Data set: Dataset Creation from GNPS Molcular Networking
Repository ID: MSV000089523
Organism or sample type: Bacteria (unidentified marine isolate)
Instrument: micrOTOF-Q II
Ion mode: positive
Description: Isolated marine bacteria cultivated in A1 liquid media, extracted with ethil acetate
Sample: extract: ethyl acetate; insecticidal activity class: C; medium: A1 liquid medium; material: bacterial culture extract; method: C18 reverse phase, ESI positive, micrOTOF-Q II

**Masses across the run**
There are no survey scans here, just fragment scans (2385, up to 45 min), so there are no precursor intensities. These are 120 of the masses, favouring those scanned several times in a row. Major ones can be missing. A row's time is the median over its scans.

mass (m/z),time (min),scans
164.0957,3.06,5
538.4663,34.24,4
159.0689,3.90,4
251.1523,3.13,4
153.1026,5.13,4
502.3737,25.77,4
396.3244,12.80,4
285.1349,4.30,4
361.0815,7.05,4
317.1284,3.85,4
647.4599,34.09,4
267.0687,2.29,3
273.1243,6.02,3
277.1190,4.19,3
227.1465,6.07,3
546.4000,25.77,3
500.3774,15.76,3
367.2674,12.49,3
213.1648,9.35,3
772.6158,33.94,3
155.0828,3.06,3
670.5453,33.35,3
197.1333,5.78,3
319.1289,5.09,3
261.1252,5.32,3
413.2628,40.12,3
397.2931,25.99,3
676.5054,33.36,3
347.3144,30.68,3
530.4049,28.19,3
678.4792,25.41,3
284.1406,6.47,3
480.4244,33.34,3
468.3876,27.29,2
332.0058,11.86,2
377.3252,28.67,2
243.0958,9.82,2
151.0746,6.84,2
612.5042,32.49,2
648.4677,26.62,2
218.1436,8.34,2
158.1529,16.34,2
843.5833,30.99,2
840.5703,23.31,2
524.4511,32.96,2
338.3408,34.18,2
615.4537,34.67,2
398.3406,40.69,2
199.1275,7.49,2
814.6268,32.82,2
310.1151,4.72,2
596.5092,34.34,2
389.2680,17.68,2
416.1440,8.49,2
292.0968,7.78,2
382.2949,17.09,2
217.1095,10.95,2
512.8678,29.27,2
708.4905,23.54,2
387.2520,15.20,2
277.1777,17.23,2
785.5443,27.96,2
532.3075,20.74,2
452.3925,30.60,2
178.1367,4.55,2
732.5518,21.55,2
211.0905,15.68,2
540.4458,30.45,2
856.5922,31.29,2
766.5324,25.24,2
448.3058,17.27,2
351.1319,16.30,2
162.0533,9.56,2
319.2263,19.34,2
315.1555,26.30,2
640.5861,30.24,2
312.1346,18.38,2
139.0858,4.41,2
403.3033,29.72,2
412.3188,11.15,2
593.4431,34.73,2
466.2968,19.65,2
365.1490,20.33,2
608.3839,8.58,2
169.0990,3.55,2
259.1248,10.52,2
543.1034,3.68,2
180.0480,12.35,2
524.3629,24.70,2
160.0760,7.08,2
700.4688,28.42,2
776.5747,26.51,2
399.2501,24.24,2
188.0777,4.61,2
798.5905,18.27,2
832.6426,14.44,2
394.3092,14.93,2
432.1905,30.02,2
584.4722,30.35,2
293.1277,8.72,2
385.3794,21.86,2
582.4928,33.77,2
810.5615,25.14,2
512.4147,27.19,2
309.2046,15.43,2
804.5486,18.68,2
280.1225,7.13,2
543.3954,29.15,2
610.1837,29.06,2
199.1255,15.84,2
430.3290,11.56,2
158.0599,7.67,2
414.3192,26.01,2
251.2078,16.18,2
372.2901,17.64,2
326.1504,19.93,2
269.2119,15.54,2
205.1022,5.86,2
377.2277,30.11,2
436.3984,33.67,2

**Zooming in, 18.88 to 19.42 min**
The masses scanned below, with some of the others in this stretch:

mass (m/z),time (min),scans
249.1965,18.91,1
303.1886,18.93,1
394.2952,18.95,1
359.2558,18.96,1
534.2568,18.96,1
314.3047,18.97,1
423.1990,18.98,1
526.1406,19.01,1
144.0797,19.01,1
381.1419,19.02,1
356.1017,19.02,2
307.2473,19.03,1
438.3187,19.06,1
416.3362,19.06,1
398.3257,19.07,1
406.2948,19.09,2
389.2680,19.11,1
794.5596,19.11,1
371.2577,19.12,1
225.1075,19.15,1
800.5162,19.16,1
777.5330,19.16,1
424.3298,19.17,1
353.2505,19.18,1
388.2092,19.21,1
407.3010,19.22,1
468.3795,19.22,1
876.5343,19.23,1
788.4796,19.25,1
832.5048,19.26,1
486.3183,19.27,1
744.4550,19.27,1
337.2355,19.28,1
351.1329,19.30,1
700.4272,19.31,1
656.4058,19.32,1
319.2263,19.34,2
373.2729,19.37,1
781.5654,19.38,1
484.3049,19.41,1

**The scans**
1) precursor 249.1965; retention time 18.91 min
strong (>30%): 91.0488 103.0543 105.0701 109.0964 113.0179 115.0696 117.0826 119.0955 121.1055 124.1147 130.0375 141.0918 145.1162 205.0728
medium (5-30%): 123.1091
Low-mass fragments fit 105.0701 C8H9+, 103.0543 C8H7+.

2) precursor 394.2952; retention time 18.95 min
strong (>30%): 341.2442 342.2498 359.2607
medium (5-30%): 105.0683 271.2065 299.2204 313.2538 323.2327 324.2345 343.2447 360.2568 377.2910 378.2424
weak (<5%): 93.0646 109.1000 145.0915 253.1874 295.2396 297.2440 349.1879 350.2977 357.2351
Ion C23H40NO4+, likely [M+NH4]+ of C23H36O4; structure open.

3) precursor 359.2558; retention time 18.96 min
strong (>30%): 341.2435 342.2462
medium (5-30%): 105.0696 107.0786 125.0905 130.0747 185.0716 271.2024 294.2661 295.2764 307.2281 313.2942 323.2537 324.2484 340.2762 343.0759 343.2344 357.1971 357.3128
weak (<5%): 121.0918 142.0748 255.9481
Appears at about the same time as scan 2, and together they fit one molecule, C23H36O4, as [M+NH4]+ there and [M+H-H2O]+ here. Without that clue: Losses from the precursor: H2O to 341.2435. Low-mass fragments fit 105.0696 C8H9+.

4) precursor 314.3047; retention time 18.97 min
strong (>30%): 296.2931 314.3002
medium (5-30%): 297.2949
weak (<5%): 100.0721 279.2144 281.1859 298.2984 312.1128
Losses from the precursor: H2O to 296.2931. Formula candidates: C19H40NO2+ 0.90. The first would be C19H39NO2 as [M+H]+.

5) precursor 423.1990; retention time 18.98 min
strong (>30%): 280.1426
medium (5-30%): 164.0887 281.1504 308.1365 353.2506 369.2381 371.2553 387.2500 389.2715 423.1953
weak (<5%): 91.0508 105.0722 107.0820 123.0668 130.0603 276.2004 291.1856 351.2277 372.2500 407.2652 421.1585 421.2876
Ion C23H27N4O4+, likely [M+H]+ of C23H26N4O4; structure open. This scan alone may not settle the call.
Fragment ions: 280.1426 C17H18N3O+; 291.1856 C20H23N2+; 308.1365 C18H18N3O2+
Candidates for C23H26N4O4 [M+H]+, with the chance of each: CCC(C)C(NC(=O)c1cc2c(cn1)[nH]c1ccccc12)C(=O)N1CCCC1C(=O)O, p=13%; CC(C)CC(NC(=O)c1cc2c(cn1)[nH]c1ccccc12)C(=O)N1CCCC1C(=O)O, p=11%; something else, p=76%

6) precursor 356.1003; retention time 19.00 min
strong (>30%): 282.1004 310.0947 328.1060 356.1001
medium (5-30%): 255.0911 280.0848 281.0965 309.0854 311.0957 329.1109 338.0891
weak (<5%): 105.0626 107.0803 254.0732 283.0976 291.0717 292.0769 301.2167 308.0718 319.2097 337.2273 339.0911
Ion C21H14N3O3+, likely [M+H]+ of C21H13N3O3; structure open.
Fragment ions: 255.0911 C18H11N2+; 280.0848 C19H10N3+ loss of C2H4O3; 282.1004 C19H12N3+ loss of C2H2O3; 310.0947 C20H12N3O+ loss of CH2O2; 328.1060 C20H14N3O2+ loss of CO; 338.0891 C21H12N3O2+ loss of H2O; 356.1001 precursor
Candidates for C21H13N3O3 [M+H]+, with the chance of each: O=C(O)c1cc2c([nH]c3ccccc32)c(=O)c(-c2c[nH]c3ccccc23)n1, p=33%; Pityriacitrin B, O=C(O)c1cc2c([nH]c3ccccc32)c(C(=O)c2c[nH]c3ccccc23)n1, p=4%; something else, p=63%

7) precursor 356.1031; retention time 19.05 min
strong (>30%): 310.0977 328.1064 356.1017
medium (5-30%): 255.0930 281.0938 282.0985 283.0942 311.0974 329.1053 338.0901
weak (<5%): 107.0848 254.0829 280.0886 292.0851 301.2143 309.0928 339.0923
Ion C21H14N3O3+, likely [M+H]+ of C21H13N3O3; structure open.
Fragment ions: 310.0977 C20H12N3O+ loss of CH2O2; 328.1064 C20H14N3O2+ loss of CO; 338.0901 C21H12N3O2+ loss of H2O; 356.1017 precursor
Candidates for C21H13N3O3 [M+H]+, with the chance of each: O=C(O)c1cc2c([nH]c3ccccc32)c(=O)c(-c2c[nH]c3ccccc23)n1, p=33%; Pityriacitrin B, O=C(O)c1cc2c([nH]c3ccccc32)c(C(=O)c2c[nH]c3ccccc23)n1, p=4%; something else, p=63%

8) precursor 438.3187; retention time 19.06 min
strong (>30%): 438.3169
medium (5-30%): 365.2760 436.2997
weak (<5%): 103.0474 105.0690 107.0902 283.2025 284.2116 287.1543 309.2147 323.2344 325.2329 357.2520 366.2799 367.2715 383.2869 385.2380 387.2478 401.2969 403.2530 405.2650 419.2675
The ion is C23H45NNaO5+. This ion alone may not settle the call.

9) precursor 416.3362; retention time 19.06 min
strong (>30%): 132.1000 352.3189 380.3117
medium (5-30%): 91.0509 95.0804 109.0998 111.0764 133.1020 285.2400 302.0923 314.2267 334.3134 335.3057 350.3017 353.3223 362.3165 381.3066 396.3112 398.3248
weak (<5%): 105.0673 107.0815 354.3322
The ion is C23H46NO5+.
Fragment ions: 109.0998 C8H13+; 285.2400 C17H33O3+; 350.3017 C22H40NO2+; 352.3189 C22H42NO2+ loss of CH2O2 + H2O; 354.3322 C22H44NO2+ loss of CH2O3; 380.3117 C23H42NO3+ loss of 2 H2O; 398.3248 C23H44NO4+ loss of H2O

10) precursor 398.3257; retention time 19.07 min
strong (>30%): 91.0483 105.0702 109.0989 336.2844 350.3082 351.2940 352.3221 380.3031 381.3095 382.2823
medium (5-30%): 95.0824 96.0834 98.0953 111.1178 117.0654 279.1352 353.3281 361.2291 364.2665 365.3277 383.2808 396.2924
Tentative composition C23H44NO4+.

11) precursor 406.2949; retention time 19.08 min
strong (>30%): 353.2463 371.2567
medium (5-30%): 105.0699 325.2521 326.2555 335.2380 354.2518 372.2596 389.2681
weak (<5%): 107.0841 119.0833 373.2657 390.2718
Ion C24H40NO4+, likely [M+NH4]+ of C24H36O4; structure open. Class: Steroids and steroid derivatives.
Fragment ions: 105.0699 C8H9+; 107.0841 C8H11+; 325.2521 C23H33O+; 353.2463 C24H33O2+ loss of 2 H2O + NH3; 371.2567 C24H35O3+ loss of H2O + NH3; 389.2681 C24H37O4+ loss of NH3
Candidates for C24H36O4 [M+NH4]+, with the chance of each: 3,12-Diketocholanic acid, CC(CCC(=O)O)C1CCC2C3CCC4CC(=O)CCC4(C)C3CC(=O)C12C, p=45%; 3,7-Diketocholanic acid, CC(CCC(=O)O)C1CCC2C3C(=O)CC4CC(=O)CCC4(C)C3CCC12C, p=7%; something else, p=48%

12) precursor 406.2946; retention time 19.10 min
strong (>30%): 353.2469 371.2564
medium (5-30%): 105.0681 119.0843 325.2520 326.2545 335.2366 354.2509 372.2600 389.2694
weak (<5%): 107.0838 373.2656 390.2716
Ion C24H40NO4+, likely [M+NH4]+ of C24H36O4; structure open.
Fragment ions: 107.0838 C8H11+; 119.0843 C9H11+; 325.2520 C23H33O+; 335.2366 C24H31O+; 353.2469 C24H33O2+ loss of 2 H2O + NH3; 371.2564 C24H35O3+ loss of H2O + NH3; 389.2694 C24H37O4+ loss of NH3
Candidates for C24H36O4 [M+NH4]+, with the chance of each: 3,12-Diketocholanic acid, CC(CCC(=O)O)C1CCC2C3CCC4CC(=O)CCC4(C)C3CC(=O)C12C, p=45%; 3,7-Diketocholanic acid, CC(CCC(=O)O)C1CCC2C3C(=O)CC4CC(=O)CCC4(C)C3CCC12C, p=7%; something else, p=48%

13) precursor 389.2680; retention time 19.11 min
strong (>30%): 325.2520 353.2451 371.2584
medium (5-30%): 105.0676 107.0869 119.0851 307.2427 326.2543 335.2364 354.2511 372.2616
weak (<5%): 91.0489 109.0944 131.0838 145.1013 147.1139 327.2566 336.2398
The ion is C24H37O4+.
Fragment ions: 119.0851 C9H11+; 131.0838 C10H11+; 307.2427 C23H31+; 325.2520 C23H33O+ loss of CH2O2 + H2O; 335.2364 C24H31O+ loss of 3 H2O; 353.2451 C24H33O2+ loss of 2 H2O; 371.2584 C24H35O3+ loss of H2O

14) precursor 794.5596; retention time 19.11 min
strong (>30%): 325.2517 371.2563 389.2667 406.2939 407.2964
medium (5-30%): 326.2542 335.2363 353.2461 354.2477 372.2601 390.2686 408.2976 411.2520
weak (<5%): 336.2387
Ion C48H76NO8+, likely [2M+NH4]+ of C24H36O4; structure open. Class: Steroids and steroid derivatives. This ion alone may not settle the call.
Fragment ions: 325.2517 C23H33O+; 335.2363 C24H31O+; 353.2461 C24H33O2+; 371.2563 C24H35O3+; 389.2667 C24H37O4+; 406.2939 C24H40NO4+; 411.2520 C26H35O4+

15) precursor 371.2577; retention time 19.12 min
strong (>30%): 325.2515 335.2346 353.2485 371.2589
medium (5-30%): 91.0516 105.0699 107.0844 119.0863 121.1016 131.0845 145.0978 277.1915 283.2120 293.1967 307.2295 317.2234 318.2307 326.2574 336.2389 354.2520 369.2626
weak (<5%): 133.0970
The ion is C24H35O3+.
Fragment ions: 105.0699 C8H9+; 107.0844 C8H11+; 121.1016 C9H13+; 131.0845 C10H11+; 317.2234 C24H29+ loss of 3 H2O; 325.2515 C23H33O+ loss of CH2O2; 335.2346 C24H31O+ loss of 2 H2O; 353.2485 C24H33O2+ loss of H2O; 371.2589 precursor

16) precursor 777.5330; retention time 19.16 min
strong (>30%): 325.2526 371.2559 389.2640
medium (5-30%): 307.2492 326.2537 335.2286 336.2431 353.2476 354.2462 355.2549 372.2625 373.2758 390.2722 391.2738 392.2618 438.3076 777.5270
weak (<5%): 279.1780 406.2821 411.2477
Comes out with scan 14, and the two masses fit one molecule, C24H36O4, as [2M+NH4]+ there and [2M+H]+ here. That would make the ion C48H73O8+.
Fragment ions: 325.2526 C23H33O+; 353.2476 C24H33O2+; 371.2559 C24H35O3+; 372.2625 C24H36O3+•; 389.2640 C24H37O4+; 390.2722 C24H38O4+•; 777.5270 precursor

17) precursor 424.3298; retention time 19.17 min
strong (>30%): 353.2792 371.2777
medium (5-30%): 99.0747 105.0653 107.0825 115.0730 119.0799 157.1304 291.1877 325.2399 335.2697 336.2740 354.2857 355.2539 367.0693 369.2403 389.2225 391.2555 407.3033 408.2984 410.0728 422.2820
Losses from the precursor: NH3 to 407.3033. Low-mass fragments fit 119.0799 C4H11N2O2+.

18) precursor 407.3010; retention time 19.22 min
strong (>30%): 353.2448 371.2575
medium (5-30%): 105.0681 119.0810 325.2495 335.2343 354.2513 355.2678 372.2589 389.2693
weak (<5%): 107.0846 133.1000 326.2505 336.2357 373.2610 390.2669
Formula candidates: C22H39N4O3+ 0.11.

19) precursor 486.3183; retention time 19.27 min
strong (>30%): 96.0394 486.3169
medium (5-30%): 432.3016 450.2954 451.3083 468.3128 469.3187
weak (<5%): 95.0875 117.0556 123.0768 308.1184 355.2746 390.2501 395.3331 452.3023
Tentative composition C29H44NO5+. This spectrum alone may not be enough to confirm it. Some main peaks are unassigned, so the spectrum may be mixed.

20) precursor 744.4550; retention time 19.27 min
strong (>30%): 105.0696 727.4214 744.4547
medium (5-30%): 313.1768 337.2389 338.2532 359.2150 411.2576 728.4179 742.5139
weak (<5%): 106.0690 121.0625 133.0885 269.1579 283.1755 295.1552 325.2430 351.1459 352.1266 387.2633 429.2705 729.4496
Losses from the precursor: NH3 to 727.4214. Low-mass fragments fit 105.0696 C8H9+.

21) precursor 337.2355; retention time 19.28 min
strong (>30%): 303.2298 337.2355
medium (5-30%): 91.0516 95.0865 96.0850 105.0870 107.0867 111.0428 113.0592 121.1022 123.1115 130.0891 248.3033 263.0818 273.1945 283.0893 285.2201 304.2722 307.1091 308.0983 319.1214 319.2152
No confident match or formula.

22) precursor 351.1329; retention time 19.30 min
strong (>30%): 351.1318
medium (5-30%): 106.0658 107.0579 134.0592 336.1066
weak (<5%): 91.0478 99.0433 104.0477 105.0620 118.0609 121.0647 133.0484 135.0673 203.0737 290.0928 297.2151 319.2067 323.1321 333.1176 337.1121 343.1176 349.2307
Low-mass fragments fit 106.0658 C7H8N+.

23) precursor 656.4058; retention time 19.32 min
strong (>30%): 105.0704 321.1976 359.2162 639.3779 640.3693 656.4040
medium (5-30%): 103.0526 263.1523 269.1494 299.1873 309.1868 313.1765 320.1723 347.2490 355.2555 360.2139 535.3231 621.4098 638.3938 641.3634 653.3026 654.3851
Losses from the precursor: NH3 to 639.3779, H2O to 638.3938. Low-mass fragments fit 105.0704 C8H9+.

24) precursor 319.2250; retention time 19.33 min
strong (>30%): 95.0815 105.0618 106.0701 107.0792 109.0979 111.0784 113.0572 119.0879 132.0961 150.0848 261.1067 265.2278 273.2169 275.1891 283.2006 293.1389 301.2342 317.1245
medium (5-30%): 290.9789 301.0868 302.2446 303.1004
The ion is C20H31O3+. This scan alone may not settle the call. Some main peaks are unassigned, so the spectrum may be mixed.

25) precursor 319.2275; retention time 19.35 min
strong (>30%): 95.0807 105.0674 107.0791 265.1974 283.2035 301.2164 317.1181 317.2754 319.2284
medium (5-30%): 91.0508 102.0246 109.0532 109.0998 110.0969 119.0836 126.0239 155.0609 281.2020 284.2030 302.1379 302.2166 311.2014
Losses from the precursor: H2O to 301.2164, 2 H2O to 283.2035. Low-mass fragments fit 110.0969 C7H12N+.

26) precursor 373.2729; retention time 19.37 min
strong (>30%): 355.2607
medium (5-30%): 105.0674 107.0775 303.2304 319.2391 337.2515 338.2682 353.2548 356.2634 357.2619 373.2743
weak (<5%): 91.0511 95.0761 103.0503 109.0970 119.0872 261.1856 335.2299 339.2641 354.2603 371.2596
Ion C24H37O3+, likely [M+H]+ of C24H36O3; structure open.
Fragment ions: 303.2304 C20H31O2+ loss of C4H6O; 319.2391 C24H31+ loss of 3 H2O; 337.2515 C24H33O+ loss of 2 H2O; 355.2607 C24H35O2+ loss of H2O; 373.2743 precursor

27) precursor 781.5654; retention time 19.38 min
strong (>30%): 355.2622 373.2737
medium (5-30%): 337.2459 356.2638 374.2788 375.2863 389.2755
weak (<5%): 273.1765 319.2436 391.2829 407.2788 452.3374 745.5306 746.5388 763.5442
Tentative composition C48H77O8+.
Fragment ions: 355.2622 C24H35O2+; 373.2737 C24H37O3+; 375.2863 C24H39O3+; 391.2829 C24H39O4+

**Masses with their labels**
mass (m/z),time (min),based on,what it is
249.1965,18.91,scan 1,unassigned
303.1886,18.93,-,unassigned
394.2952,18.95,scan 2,probably C23H36O4 [M+NH4]+
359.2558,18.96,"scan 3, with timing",probably [M+H-H2O]+ of the molecule that gives 394.2952 (C23H36O4)
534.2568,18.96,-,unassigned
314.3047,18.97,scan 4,unassigned
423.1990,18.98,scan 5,probably C23H26N4O4 [M+H]+
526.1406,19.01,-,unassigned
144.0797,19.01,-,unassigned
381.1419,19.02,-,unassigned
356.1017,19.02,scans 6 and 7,probably C21H13N3O3 [M+H]+
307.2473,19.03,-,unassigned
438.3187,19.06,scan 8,probably C23H45NNaO5+
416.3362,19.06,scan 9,C23H46NO5+
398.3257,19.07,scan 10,tentatively C23H44NO4+
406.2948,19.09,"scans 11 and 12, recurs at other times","probably C24H36O4 [M+NH4]+ (perhaps background, or a peak's tail)"
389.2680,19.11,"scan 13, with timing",probably [M+H]+ of the molecule that gives 794.5596 (C24H36O4)
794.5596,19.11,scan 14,probably C24H36O4 [2M+NH4]+
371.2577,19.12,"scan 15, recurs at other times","C24H35O3+ (perhaps background, or a peak's tail)"
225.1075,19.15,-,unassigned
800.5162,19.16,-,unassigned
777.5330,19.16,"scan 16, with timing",probably [2M+H]+ of the molecule that gives 794.5596 (C24H36O4)
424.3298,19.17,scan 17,unassigned
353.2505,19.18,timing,probably [M+H-2H2O]+ of the molecule that gives 794.5596 (C24H36O4)
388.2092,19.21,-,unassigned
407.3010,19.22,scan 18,unassigned
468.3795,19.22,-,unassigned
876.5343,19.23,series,"probably an ethoxylated polymer, in a series with steps of C2H4O"
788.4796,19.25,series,"probably an ethoxylated polymer, in a series with steps of C2H4O"
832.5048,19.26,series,"probably an ethoxylated polymer, in a series with steps of C2H4O"
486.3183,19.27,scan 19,tentatively C29H44NO5+ (the spectrum may be mixed)
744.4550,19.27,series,"probably an ethoxylated polymer, in a series with steps of C2H4O"
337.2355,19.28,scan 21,unassigned
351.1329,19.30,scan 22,unassigned
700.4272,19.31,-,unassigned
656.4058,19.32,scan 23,unassigned
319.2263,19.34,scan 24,probably C20H31O3+ (the spectrum may be mixed)
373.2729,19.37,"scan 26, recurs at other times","probably C24H36O3 [M+H]+ (perhaps background, or a peak's tail)"
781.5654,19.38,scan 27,tentatively C48H77O8+
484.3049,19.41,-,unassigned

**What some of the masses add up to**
- At 18.95 min, 2 masses probably come from one molecule, C23H36O4: 394.2952 [M+NH4]+ and 359.2558 [M+H-H2O]+.
- At 19.11 min, 4 masses probably come from one molecule, C24H36O4: 794.5596 [2M+NH4]+, 389.2680 [M+H]+, 353.2505 [M+H-2H2O]+ and 777.5330 [2M+H]+.